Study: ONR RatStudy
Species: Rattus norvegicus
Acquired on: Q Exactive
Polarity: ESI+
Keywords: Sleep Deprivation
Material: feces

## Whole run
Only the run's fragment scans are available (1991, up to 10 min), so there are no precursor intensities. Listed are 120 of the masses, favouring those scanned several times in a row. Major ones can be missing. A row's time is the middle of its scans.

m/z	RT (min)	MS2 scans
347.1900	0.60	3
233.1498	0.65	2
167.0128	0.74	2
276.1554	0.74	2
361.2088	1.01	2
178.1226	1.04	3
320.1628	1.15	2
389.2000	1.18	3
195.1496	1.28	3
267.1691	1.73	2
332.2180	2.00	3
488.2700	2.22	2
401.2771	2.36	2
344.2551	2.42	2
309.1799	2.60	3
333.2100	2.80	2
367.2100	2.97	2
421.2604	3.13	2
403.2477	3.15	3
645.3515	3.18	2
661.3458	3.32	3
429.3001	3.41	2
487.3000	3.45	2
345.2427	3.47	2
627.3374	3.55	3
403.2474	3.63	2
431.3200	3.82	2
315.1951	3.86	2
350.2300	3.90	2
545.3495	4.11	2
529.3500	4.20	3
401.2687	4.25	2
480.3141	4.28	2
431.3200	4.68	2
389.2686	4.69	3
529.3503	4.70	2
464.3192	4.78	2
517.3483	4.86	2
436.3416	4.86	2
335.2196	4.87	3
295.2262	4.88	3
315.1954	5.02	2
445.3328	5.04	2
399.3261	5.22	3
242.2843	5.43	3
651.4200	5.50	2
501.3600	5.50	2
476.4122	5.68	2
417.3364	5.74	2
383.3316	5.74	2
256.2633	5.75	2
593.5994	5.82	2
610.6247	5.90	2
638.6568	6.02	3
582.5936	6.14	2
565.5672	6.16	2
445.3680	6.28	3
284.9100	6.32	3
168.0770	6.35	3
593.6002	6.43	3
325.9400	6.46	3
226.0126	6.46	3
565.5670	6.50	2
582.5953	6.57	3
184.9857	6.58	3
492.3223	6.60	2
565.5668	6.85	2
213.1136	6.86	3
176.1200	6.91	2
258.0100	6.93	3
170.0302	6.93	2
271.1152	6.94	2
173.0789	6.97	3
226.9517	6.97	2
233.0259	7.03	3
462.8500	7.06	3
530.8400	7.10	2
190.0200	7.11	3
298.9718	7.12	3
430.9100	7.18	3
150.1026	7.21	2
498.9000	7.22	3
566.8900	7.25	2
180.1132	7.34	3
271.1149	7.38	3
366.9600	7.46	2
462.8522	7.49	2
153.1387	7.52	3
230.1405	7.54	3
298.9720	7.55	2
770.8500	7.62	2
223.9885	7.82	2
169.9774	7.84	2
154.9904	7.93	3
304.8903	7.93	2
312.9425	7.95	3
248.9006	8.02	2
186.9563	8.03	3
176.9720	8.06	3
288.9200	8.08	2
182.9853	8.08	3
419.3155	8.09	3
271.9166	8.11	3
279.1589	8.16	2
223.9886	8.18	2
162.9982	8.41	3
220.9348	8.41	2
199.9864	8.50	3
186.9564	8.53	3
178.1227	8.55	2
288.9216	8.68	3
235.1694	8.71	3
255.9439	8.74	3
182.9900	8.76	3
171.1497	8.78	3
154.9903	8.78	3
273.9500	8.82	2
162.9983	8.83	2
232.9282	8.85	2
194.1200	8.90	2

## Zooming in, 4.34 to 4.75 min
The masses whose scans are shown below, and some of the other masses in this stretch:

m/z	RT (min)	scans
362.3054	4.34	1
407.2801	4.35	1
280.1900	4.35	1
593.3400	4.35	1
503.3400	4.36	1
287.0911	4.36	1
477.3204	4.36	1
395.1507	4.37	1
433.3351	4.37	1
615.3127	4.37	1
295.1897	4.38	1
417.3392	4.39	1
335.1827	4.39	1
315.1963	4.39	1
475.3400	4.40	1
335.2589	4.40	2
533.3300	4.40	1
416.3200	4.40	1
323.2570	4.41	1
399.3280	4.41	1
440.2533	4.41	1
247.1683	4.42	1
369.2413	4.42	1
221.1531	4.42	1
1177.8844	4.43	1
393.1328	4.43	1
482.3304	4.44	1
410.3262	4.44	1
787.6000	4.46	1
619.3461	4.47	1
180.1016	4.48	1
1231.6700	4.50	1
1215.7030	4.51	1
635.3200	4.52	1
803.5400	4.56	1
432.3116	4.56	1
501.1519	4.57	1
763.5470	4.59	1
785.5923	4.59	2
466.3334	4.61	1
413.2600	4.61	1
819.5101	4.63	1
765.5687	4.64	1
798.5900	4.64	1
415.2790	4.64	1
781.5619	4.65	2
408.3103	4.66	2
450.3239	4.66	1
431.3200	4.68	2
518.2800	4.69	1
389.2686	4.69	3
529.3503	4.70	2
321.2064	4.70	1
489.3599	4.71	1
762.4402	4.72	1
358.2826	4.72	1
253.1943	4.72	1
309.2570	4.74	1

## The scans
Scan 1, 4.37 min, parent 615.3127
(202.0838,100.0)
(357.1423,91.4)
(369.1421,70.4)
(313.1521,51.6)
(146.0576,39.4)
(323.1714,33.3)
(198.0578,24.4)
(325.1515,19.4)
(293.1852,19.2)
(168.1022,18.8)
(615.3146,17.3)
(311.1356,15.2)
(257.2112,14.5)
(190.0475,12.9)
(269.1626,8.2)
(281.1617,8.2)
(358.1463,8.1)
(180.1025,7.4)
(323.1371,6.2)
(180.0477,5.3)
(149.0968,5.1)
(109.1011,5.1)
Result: C33H44N4NaO6+; most likely C33H44N4O6 as [M+Na]+. No structure assigned. Confidence 0.77. Class: Tetrapyrroles and derivatives.
Possible structures for C33H44N4O6 [M+Na]+ (probability):
C=CC1=C(C)C(Cc2[nH]c(CC3=C(CCC(=O)O)C(C)C(=CC4NC(=O)C(C)C4CC)N3)c(CCC(=O)O)c2C)NC1=O 0.23
something else 0.77

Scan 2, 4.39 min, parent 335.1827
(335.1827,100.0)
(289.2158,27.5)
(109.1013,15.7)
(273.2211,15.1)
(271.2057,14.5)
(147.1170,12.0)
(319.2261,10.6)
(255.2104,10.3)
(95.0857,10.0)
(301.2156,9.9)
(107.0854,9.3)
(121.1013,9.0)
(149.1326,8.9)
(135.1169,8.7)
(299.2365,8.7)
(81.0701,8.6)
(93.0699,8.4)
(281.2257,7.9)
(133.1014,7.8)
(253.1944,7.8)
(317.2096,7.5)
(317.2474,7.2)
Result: Best ion formula, uncertain: C17H28NaO5+. Confidence 0.50.

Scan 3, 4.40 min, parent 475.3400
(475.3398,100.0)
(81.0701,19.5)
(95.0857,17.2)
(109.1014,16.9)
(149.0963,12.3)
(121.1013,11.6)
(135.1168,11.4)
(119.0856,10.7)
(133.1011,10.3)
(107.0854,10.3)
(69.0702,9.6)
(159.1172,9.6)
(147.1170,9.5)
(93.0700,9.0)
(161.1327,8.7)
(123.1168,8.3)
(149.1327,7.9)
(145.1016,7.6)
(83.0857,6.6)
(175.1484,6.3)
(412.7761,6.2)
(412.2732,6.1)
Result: Best ion formula, uncertain: C29H47O5+. Confidence 0.76.

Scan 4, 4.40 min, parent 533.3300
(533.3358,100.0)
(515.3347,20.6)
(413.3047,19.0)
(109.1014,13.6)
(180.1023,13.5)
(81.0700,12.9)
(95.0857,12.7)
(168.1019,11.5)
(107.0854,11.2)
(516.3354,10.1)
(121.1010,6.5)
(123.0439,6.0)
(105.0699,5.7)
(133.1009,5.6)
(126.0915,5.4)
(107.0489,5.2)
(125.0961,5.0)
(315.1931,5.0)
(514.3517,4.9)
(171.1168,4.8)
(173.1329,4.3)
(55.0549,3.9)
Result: Fragments with one fitting formula: 121.1010 C9H13+, 109.1014 C8H13+, 107.0854 C8H11+, 95.0857 C7H11+, 81.0700 C6H9+.

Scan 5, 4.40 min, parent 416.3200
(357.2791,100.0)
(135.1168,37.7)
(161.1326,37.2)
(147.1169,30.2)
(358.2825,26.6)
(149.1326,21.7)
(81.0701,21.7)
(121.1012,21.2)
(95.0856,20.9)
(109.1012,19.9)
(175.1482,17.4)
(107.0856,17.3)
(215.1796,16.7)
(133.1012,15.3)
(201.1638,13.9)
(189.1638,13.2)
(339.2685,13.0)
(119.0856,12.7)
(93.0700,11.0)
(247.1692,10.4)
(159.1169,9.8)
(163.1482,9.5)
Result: Fragments with one fitting formula: 161.1326 C12H17+, 149.1326 C11H17+, 147.1169 C11H15+, 135.1168 C10H15+, 81.0701 C6H9+.

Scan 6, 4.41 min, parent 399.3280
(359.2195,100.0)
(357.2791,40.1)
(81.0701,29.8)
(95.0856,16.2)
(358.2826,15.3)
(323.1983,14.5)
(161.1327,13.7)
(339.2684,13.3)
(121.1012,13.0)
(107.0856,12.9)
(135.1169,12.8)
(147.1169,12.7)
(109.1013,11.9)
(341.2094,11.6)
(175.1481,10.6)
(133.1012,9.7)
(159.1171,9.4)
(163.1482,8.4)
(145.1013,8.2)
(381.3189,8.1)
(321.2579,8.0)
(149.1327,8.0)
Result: Best ion formula, uncertain: C27H43O2+. A better scan would help confirm this. Confidence 0.62.
Possible structures for C27H42O2 [M+H]+ (probability):
C=C(CCCC(C)C)C1CCC2C3=CC(O)C4CC(=O)CCC4(C)C3CCC12C 0.09
9,10-seco-5,7,10(19),22-cholestatetraene-1,3-diol, C=C1C(=CC=C2CCCC3(C)C2CCC3C(C)C=CCC(C)C)CC(O)CC1O 0.03
something else 0.88

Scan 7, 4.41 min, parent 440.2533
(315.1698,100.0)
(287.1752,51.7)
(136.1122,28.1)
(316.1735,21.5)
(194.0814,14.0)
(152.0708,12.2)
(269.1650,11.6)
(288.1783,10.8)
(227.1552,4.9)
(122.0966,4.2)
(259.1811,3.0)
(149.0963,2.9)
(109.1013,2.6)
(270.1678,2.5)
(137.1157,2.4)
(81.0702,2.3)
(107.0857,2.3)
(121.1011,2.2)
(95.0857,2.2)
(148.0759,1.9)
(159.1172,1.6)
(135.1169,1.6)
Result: Best ion formula, uncertain: C25H34N3O4+. This spectrum alone may not be enough to confirm it. Confidence 0.50.

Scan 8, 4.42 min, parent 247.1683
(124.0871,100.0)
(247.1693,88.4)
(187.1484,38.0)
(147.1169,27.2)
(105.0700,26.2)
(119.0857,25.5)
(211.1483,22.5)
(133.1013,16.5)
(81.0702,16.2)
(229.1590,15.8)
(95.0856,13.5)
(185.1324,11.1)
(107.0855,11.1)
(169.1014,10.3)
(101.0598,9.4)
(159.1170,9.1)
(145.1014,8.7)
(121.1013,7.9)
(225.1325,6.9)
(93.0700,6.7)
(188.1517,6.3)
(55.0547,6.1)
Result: Composition C16H23O2+; not identified further. Confidence 1.00.

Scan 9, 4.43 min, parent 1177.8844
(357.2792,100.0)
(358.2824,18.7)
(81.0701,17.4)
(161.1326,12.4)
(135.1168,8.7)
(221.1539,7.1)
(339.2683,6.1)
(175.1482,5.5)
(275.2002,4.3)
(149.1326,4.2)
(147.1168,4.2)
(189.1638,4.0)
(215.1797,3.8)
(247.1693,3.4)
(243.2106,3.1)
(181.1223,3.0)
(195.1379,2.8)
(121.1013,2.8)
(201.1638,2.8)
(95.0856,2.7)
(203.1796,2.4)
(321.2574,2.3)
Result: Fragments with one fitting formula: 161.1326 C12H17+, 135.1168 C10H15+, 81.0701 C6H9+.

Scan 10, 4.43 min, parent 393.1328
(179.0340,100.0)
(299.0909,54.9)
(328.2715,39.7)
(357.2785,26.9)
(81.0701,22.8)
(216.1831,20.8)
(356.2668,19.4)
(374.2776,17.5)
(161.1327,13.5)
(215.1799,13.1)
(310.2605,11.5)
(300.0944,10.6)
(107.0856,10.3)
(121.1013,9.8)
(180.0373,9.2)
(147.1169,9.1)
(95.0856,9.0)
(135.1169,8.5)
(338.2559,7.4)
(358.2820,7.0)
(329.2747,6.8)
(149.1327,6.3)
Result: Best ion formula, uncertain: C23H21O6+. Confidence 0.58.

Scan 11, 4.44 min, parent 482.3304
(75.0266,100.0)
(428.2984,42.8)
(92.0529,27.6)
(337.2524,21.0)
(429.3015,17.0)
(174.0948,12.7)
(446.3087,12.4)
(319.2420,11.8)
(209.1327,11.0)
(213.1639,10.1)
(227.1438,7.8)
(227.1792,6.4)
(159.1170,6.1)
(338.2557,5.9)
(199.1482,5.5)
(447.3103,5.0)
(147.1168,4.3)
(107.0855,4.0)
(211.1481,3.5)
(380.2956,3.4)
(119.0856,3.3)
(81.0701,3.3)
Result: Peaks explained: 428.2984 C27H42NOS+, 337.2524 C24H33O+, 92.0529 C3H10NS+, 75.0266 C3H7S+. Tentatively CSCCNC(=O)CCC(C)C1CCC2C3C(O)CC4CC(O)CCC4(C)C3CC(O)C12C or a related isomer (C27H47NO4S, [M+H]+). Confidence 0.52. Class: Steroids and steroid derivatives.
Possible structures for C27H47NO4S [M+H]+ (probability):
CSCCNC(=O)CCC(C)C1CCC2C3C(O)CC4CC(O)CCC4(C)C3CC(O)C12C 0.40
CSCCNC(=O)CCC(C)C1CCC2C3C(O)C(O)C4CC(O)CCC4(C)C3CCC12C 0.13
something else 0.47

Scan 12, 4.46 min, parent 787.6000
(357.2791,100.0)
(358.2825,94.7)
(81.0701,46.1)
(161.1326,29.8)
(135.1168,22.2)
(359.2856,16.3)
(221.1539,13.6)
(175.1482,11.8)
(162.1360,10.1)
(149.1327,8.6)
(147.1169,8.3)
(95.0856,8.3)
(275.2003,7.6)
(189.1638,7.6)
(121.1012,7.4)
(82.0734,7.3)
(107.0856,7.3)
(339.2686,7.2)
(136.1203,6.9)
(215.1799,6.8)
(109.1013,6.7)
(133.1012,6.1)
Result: Composition C48H81O8+; not identified further. What was isolated is the M+2 isotope of that ion. Confidence 0.98.

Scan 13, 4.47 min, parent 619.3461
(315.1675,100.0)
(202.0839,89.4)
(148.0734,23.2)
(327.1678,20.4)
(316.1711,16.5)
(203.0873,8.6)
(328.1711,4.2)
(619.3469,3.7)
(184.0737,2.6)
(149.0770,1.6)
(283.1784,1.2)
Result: [M+Na]+ of C33H48N4O6, probably Stercobilinogen, CCC1C(=O)NC(Cc2[nH]c(Cc3[nH]c(CC4NC(=O)C(C)C4CC)c(C)c3CCC(=O)O)c(CCC(=O)O)c2C)C1C. Confidence 0.77.
Possible structures for C33H48N4O6 [M+Na]+ (probability):
Stercobilinogen, CCC1C(=O)NC(Cc2[nH]c(Cc3[nH]c(CC4NC(=O)C(C)C4CC)c(C)c3CCC(=O)O)c(CCC(=O)O)c2C)C1C 0.77
something else 0.23

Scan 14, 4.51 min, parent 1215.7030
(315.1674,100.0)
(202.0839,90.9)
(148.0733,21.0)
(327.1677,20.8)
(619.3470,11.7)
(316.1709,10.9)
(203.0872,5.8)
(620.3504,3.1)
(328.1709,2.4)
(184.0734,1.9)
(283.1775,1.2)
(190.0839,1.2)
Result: Comes out with scan 13, and together they fit one molecule, C33H48N4O6, as [M+Na]+ there and [2M+Na]+ here. The ion is then C66H96N8NaO12+.

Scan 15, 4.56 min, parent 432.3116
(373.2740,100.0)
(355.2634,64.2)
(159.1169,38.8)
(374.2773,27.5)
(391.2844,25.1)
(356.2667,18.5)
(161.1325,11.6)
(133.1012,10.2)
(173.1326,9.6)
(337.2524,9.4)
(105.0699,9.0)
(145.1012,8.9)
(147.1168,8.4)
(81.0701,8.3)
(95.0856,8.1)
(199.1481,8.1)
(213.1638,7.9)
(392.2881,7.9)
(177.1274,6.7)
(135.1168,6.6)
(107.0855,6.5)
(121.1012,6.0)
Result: C26H42NO4+; most likely C26H38O4 as [M+NH4]+. No structure assigned. A better scan would help confirm this. Confidence 0.72.

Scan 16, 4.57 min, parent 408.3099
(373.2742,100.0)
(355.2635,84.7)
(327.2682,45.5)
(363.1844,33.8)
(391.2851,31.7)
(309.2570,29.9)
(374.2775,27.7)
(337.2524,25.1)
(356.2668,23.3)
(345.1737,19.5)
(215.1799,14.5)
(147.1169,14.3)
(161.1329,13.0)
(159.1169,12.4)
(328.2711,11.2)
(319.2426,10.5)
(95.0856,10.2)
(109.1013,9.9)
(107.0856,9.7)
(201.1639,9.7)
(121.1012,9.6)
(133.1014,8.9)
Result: Tentatively 12-Ketolithocholic acid, CC(CCC(=O)O)C1CCC2C3CCC4CC(O)CCC4(C)C3CC(=O)C12C (C24H38O4, [M+NH4]+). Confidence 0.56. Class: Steroids and steroid derivatives.
Possible structures for C24H38O4 [M+NH4]+ (probability):
12-Ketolithocholic acid, CC(CCC(=O)O)C1CCC2C3CCC4CC(O)CCC4(C)C3CC(=O)C12C 0.56
7beta-Hydroxy-12-oxo-5beta-cholan-24-oic Acid, CC(CCC(=O)O)C1CCC2C3C(O)CC4CCCCC4(C)C3CC(=O)C12C 0.07
3a,7k-chenodeoxy-cholic-acid, CC(CCC(=O)O)C1CCC2C3C(=O)CC4CC(O)CCC4(C)C3CCC12C 0.06
something else 0.31

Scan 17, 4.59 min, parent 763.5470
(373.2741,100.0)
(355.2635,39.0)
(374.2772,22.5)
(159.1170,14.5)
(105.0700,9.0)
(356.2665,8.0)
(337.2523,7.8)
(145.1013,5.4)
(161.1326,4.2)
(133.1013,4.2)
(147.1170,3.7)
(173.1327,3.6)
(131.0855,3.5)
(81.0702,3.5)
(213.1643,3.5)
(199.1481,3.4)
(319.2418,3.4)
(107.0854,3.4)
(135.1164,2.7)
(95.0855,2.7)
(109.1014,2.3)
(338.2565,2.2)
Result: Fragments with one fitting formula: 159.1170 C12H15+, 145.1013 C11H13+, 105.0700 C8H9+.

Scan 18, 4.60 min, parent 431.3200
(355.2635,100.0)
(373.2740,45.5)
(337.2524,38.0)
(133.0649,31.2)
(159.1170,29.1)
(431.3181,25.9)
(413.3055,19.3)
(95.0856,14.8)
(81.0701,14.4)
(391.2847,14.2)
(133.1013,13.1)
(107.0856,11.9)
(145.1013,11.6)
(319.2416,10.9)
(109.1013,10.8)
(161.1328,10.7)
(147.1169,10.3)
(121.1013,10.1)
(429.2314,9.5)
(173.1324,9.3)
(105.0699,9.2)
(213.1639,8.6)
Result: Fragments with one fitting formula: 159.1170 C12H15+, 133.1013 C10H13+, 107.0856 C8H11+, 95.0856 C7H11+, 81.0701 C6H9+.

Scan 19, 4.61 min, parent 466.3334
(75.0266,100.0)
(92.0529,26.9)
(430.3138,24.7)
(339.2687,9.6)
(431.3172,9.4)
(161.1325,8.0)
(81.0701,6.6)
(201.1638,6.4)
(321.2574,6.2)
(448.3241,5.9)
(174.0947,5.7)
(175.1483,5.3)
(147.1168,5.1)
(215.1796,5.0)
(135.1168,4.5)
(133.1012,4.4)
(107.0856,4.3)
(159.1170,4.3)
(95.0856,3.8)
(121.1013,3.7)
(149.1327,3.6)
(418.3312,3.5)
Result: Tentatively CSCCNC(=O)CCC(C)C1CCC2C3CCC4CC(O)CCC4(C)C3CC(O)C12C or a related isomer (C27H47NO3S, [M+H]+). Confidence 0.52. Class: Steroids and steroid derivatives.
Possible structures for C27H47NO3S [M+H]+ (probability):
CSCCNC(=O)CCC(C)C1CCC2C3CCC4CC(O)CCC4(C)C3CC(O)C12C 0.43
CSCCNC(=O)CCC(C)C1CCC2C3C(O)CC4CC(O)CCC4(C)C3CCC12C 0.19
something else 0.38

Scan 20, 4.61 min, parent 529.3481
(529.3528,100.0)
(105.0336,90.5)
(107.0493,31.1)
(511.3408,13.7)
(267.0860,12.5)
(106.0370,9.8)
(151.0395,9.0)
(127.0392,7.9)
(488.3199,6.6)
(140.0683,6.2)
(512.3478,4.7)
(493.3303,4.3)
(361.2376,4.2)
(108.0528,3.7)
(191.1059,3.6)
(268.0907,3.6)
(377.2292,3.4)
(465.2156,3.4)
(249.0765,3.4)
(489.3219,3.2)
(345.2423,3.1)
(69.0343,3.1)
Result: C30H50NaO6+; most likely C30H50O6 as [M+Na]+. No structure assigned. A better scan would help confirm this. Confidence 0.90.

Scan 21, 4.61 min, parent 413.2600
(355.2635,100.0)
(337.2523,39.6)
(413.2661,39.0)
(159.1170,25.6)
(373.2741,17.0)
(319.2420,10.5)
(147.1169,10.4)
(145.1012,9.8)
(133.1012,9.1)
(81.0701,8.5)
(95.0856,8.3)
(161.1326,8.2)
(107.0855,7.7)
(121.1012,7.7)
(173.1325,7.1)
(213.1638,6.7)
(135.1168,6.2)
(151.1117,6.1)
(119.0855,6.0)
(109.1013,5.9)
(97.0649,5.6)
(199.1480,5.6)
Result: Fragments with one fitting formula: 159.1170 C12H15+, 147.1169 C11H15+, 145.1012 C11H13+, 133.1012 C10H13+, 81.0701 C6H9+.

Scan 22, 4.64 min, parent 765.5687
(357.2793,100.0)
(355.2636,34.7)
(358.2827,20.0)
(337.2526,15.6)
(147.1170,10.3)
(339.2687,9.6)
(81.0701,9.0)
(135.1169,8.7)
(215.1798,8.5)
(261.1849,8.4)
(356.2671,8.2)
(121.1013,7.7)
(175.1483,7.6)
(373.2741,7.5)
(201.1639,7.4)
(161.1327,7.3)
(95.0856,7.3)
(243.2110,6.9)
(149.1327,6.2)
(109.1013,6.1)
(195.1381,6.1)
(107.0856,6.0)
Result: Tentatively CC(CCC(=O)OC1CCC2(C)C(C1)CC(O)C1C2CCC2(C)C(C(C)CCC(=O)O)CCC12)C1CCC2C3C(=O)CC4CC(O)CCC4(C)C3CCC12C or a related isomer (C48H76O7, [M+H]+). Confidence 0.51. Class: Steroids and steroid derivatives. A better scan would help confirm this.
Possible structures (probability):
CC(CCC(=O)OC1CCC2(C)C(C1)CC(O)C1C2CCC2(C)C(C(C)CCC(=O)O)CCC12)C1CCC2C3C(=O)CC4CC(O)CCC4(C)C3CCC12C as [M+H]+ 0.20
CC(CCC(=O)O)C1CCC2C3C(O)CC4CC(OC(=O)CCC(C)C5CCC6C7C(O)CC8CC(O)CCC8(C)C7CC(O)C56C)CCC4(C)C3CCC12C as [M+H-H2O]+ 0.07
CC(CCC(=O)OC1CCC2(C)C(CCC3C2CC(O)C2(C)C(C(C)CCC(=O)O)CCC32)C1)C1CCC2C3CCC4CC(O)CCC4(C)C3CC(=O)C12C as [M+H]+ 0.04
something else 0.69

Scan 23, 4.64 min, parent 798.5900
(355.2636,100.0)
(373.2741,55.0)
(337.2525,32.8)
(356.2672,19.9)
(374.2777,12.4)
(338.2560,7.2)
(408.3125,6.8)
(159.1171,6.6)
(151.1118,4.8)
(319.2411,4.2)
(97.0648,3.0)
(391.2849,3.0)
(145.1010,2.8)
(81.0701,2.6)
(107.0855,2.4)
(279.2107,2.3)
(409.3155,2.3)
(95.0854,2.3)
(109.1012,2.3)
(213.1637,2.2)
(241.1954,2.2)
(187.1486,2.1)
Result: Tentatively 7alpha-hydroxy-3-oxo-5beta-cholan-24-oate, CC(CCC(=O)O)C1CCC2C3C(O)CC4CC(=O)CCC4(C)C3CCC12C or a related isomer (C24H38O4, [2M+NH4]+). Confidence 0.62. Class: Steroids and steroid derivatives. This ion alone may not settle the call.

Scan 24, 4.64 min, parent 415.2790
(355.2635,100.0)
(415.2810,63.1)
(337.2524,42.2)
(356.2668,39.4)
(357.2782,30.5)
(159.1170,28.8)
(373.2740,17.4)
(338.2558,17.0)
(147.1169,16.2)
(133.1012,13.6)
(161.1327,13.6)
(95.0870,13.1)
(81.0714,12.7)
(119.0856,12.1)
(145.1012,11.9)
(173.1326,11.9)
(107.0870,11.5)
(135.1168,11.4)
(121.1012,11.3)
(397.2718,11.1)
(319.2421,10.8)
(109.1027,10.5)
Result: [M+Na]+ of C24H40O4; probably ChenoDeoxyCholic acid, CC(CCC(=O)O)C1CCC2C3C(O)CC4CC(O)CCC4(C)C3CCC12C or a near isomer. Confidence 0.71. Class: Steroids and steroid derivatives.

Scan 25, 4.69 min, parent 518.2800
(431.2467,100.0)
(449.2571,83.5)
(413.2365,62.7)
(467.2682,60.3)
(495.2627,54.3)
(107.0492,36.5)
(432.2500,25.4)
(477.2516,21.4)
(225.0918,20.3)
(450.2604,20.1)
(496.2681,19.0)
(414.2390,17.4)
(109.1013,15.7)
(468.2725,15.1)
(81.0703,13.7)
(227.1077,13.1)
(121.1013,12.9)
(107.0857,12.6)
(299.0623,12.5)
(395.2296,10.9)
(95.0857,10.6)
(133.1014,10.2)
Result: Fragments with one fitting formula: 121.1013 C9H13+, 109.1013 C8H13+, 107.0857 C8H11+, 95.0857 C7H11+, 81.0703 C6H9+.

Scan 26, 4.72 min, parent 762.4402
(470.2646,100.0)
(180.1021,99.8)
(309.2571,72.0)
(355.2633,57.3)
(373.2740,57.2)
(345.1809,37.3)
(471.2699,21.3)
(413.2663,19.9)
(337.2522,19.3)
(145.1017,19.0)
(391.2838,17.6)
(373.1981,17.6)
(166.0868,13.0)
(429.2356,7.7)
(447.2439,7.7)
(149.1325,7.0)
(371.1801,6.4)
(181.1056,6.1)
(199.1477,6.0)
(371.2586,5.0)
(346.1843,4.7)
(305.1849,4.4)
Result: Fragments with one fitting formula: 149.1325 C11H17+, 145.1017 C11H13+.

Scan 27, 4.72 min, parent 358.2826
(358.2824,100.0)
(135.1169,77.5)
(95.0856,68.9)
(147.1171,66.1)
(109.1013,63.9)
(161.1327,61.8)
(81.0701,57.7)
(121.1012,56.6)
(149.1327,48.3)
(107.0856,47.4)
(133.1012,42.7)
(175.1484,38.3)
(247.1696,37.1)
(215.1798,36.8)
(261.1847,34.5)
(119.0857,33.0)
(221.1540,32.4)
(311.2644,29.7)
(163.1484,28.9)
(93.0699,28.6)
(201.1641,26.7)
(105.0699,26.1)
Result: Fragments with one fitting formula: 161.1327 C12H17+, 147.1171 C11H15+, 135.1169 C10H15+, 109.1013 C8H13+, 95.0856 C7H11+.

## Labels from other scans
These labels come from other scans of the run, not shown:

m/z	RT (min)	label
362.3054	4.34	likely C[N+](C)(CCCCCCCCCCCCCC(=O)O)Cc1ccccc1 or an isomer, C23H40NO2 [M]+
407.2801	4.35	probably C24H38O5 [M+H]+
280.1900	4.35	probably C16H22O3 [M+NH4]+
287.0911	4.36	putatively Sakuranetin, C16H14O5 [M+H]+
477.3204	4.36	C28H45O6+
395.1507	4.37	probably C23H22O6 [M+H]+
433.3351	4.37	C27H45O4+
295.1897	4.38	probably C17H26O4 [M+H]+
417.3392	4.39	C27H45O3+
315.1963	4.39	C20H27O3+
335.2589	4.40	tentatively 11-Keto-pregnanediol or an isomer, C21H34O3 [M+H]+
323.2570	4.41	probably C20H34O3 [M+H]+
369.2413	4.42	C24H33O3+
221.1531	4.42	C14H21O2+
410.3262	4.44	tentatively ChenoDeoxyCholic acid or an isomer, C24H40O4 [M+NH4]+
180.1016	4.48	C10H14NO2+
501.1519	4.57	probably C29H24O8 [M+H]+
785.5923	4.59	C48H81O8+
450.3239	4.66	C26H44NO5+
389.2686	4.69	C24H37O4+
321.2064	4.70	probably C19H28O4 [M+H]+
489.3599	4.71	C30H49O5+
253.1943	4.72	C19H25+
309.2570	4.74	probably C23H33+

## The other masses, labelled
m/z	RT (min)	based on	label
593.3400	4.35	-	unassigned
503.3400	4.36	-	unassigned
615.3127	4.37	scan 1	probably C33H44N4O6 [M+Na]+
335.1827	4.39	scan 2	tentatively C17H28NaO5+
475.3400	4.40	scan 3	tentatively C29H47O5+
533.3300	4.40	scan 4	unassigned
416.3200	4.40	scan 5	unassigned
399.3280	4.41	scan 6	tentatively C27H43O2+
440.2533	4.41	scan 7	tentatively C25H34N3O4+
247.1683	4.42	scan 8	C16H23O2+
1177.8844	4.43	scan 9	unassigned
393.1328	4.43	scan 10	tentatively C23H21O6+
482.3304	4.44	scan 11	tentatively CSCCNC(=O)CCC(C)C1CCC2C3C(O)CC4CC(O)CCC4(C)C3CC(O)C12C or an isomer, C27H47NO4S [M+H]+
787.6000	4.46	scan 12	perhaps an isotope peak of C48H81O8+
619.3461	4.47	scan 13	likely Stercobilinogen, C33H48N4O6 [M+Na]+
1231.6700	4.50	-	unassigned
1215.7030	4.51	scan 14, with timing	probably [2M+Na]+ of the molecule that gives 619.3461 (likely Stercobilinogen)
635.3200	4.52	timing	probably [M+K]+ of the molecule that gives 619.3461 (likely Stercobilinogen)
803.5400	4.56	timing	probably [2M+Na]+ of the molecule that gives 798.5900 (tentatively 7alpha-hydroxy-3-oxo-5beta-cholan-24-oate or an isomer)
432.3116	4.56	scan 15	probably C26H38O4 [M+NH4]+
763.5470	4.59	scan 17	unassigned
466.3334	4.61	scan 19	tentatively CSCCNC(=O)CCC(C)C1CCC2C3CCC4CC(O)CCC4(C)C3CC(O)C12C or an isomer, C27H47NO3S [M+H]+
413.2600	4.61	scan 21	unassigned
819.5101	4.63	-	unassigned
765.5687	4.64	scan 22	tentatively CC(CCC(=O)OC1CCC2(C)C(C1)CC(O)C1C2CCC2(C)C(C(C)CCC(=O)O)CCC12)C1CCC2C3C(=O)CC4CC(O)CCC4(C)C3CCC12C or an isomer, C48H76O7 [M+H]+
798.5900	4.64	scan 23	tentatively 7alpha-hydroxy-3-oxo-5beta-cholan-24-oate or an isomer, C24H38O4 [2M+NH4]+
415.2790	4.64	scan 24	likely ChenoDeoxyCholic acid or an isomer, C24H40O4 [M+Na]+
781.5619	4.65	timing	probably [2M+H]+ of the molecule that gives 408.3103 (tentatively 12-Ketolithocholic acid)
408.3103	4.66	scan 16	tentatively 12-Ketolithocholic acid, C24H38O4 [M+NH4]+
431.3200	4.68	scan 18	unassigned
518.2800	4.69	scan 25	unassigned
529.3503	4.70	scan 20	probably C30H50O6 [M+Na]+
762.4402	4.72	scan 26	unassigned
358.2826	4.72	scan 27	unassigned

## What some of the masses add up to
- At 4.47 min, 3 masses probably come from one molecule, likely Stercobilinogen (C33H48N4O6): 619.3461 [M+Na]+, 635.3200 [M+K]+ and 1215.7030 [2M+Na]+.
- At 4.64 min, 2 masses probably come from one molecule, tentatively 7alpha-hydroxy-3-oxo-5beta-cholan-24-oate or an isomer (C24H38O4): 798.5900 [2M+NH4]+ and 803.5400 [2M+Na]+.
- At 4.66 min, 2 masses probably come from one molecule, tentatively 12-Ketolithocholic acid (C24H38O4): 408.3103 [M+NH4]+ and 781.5619 [2M+H]+.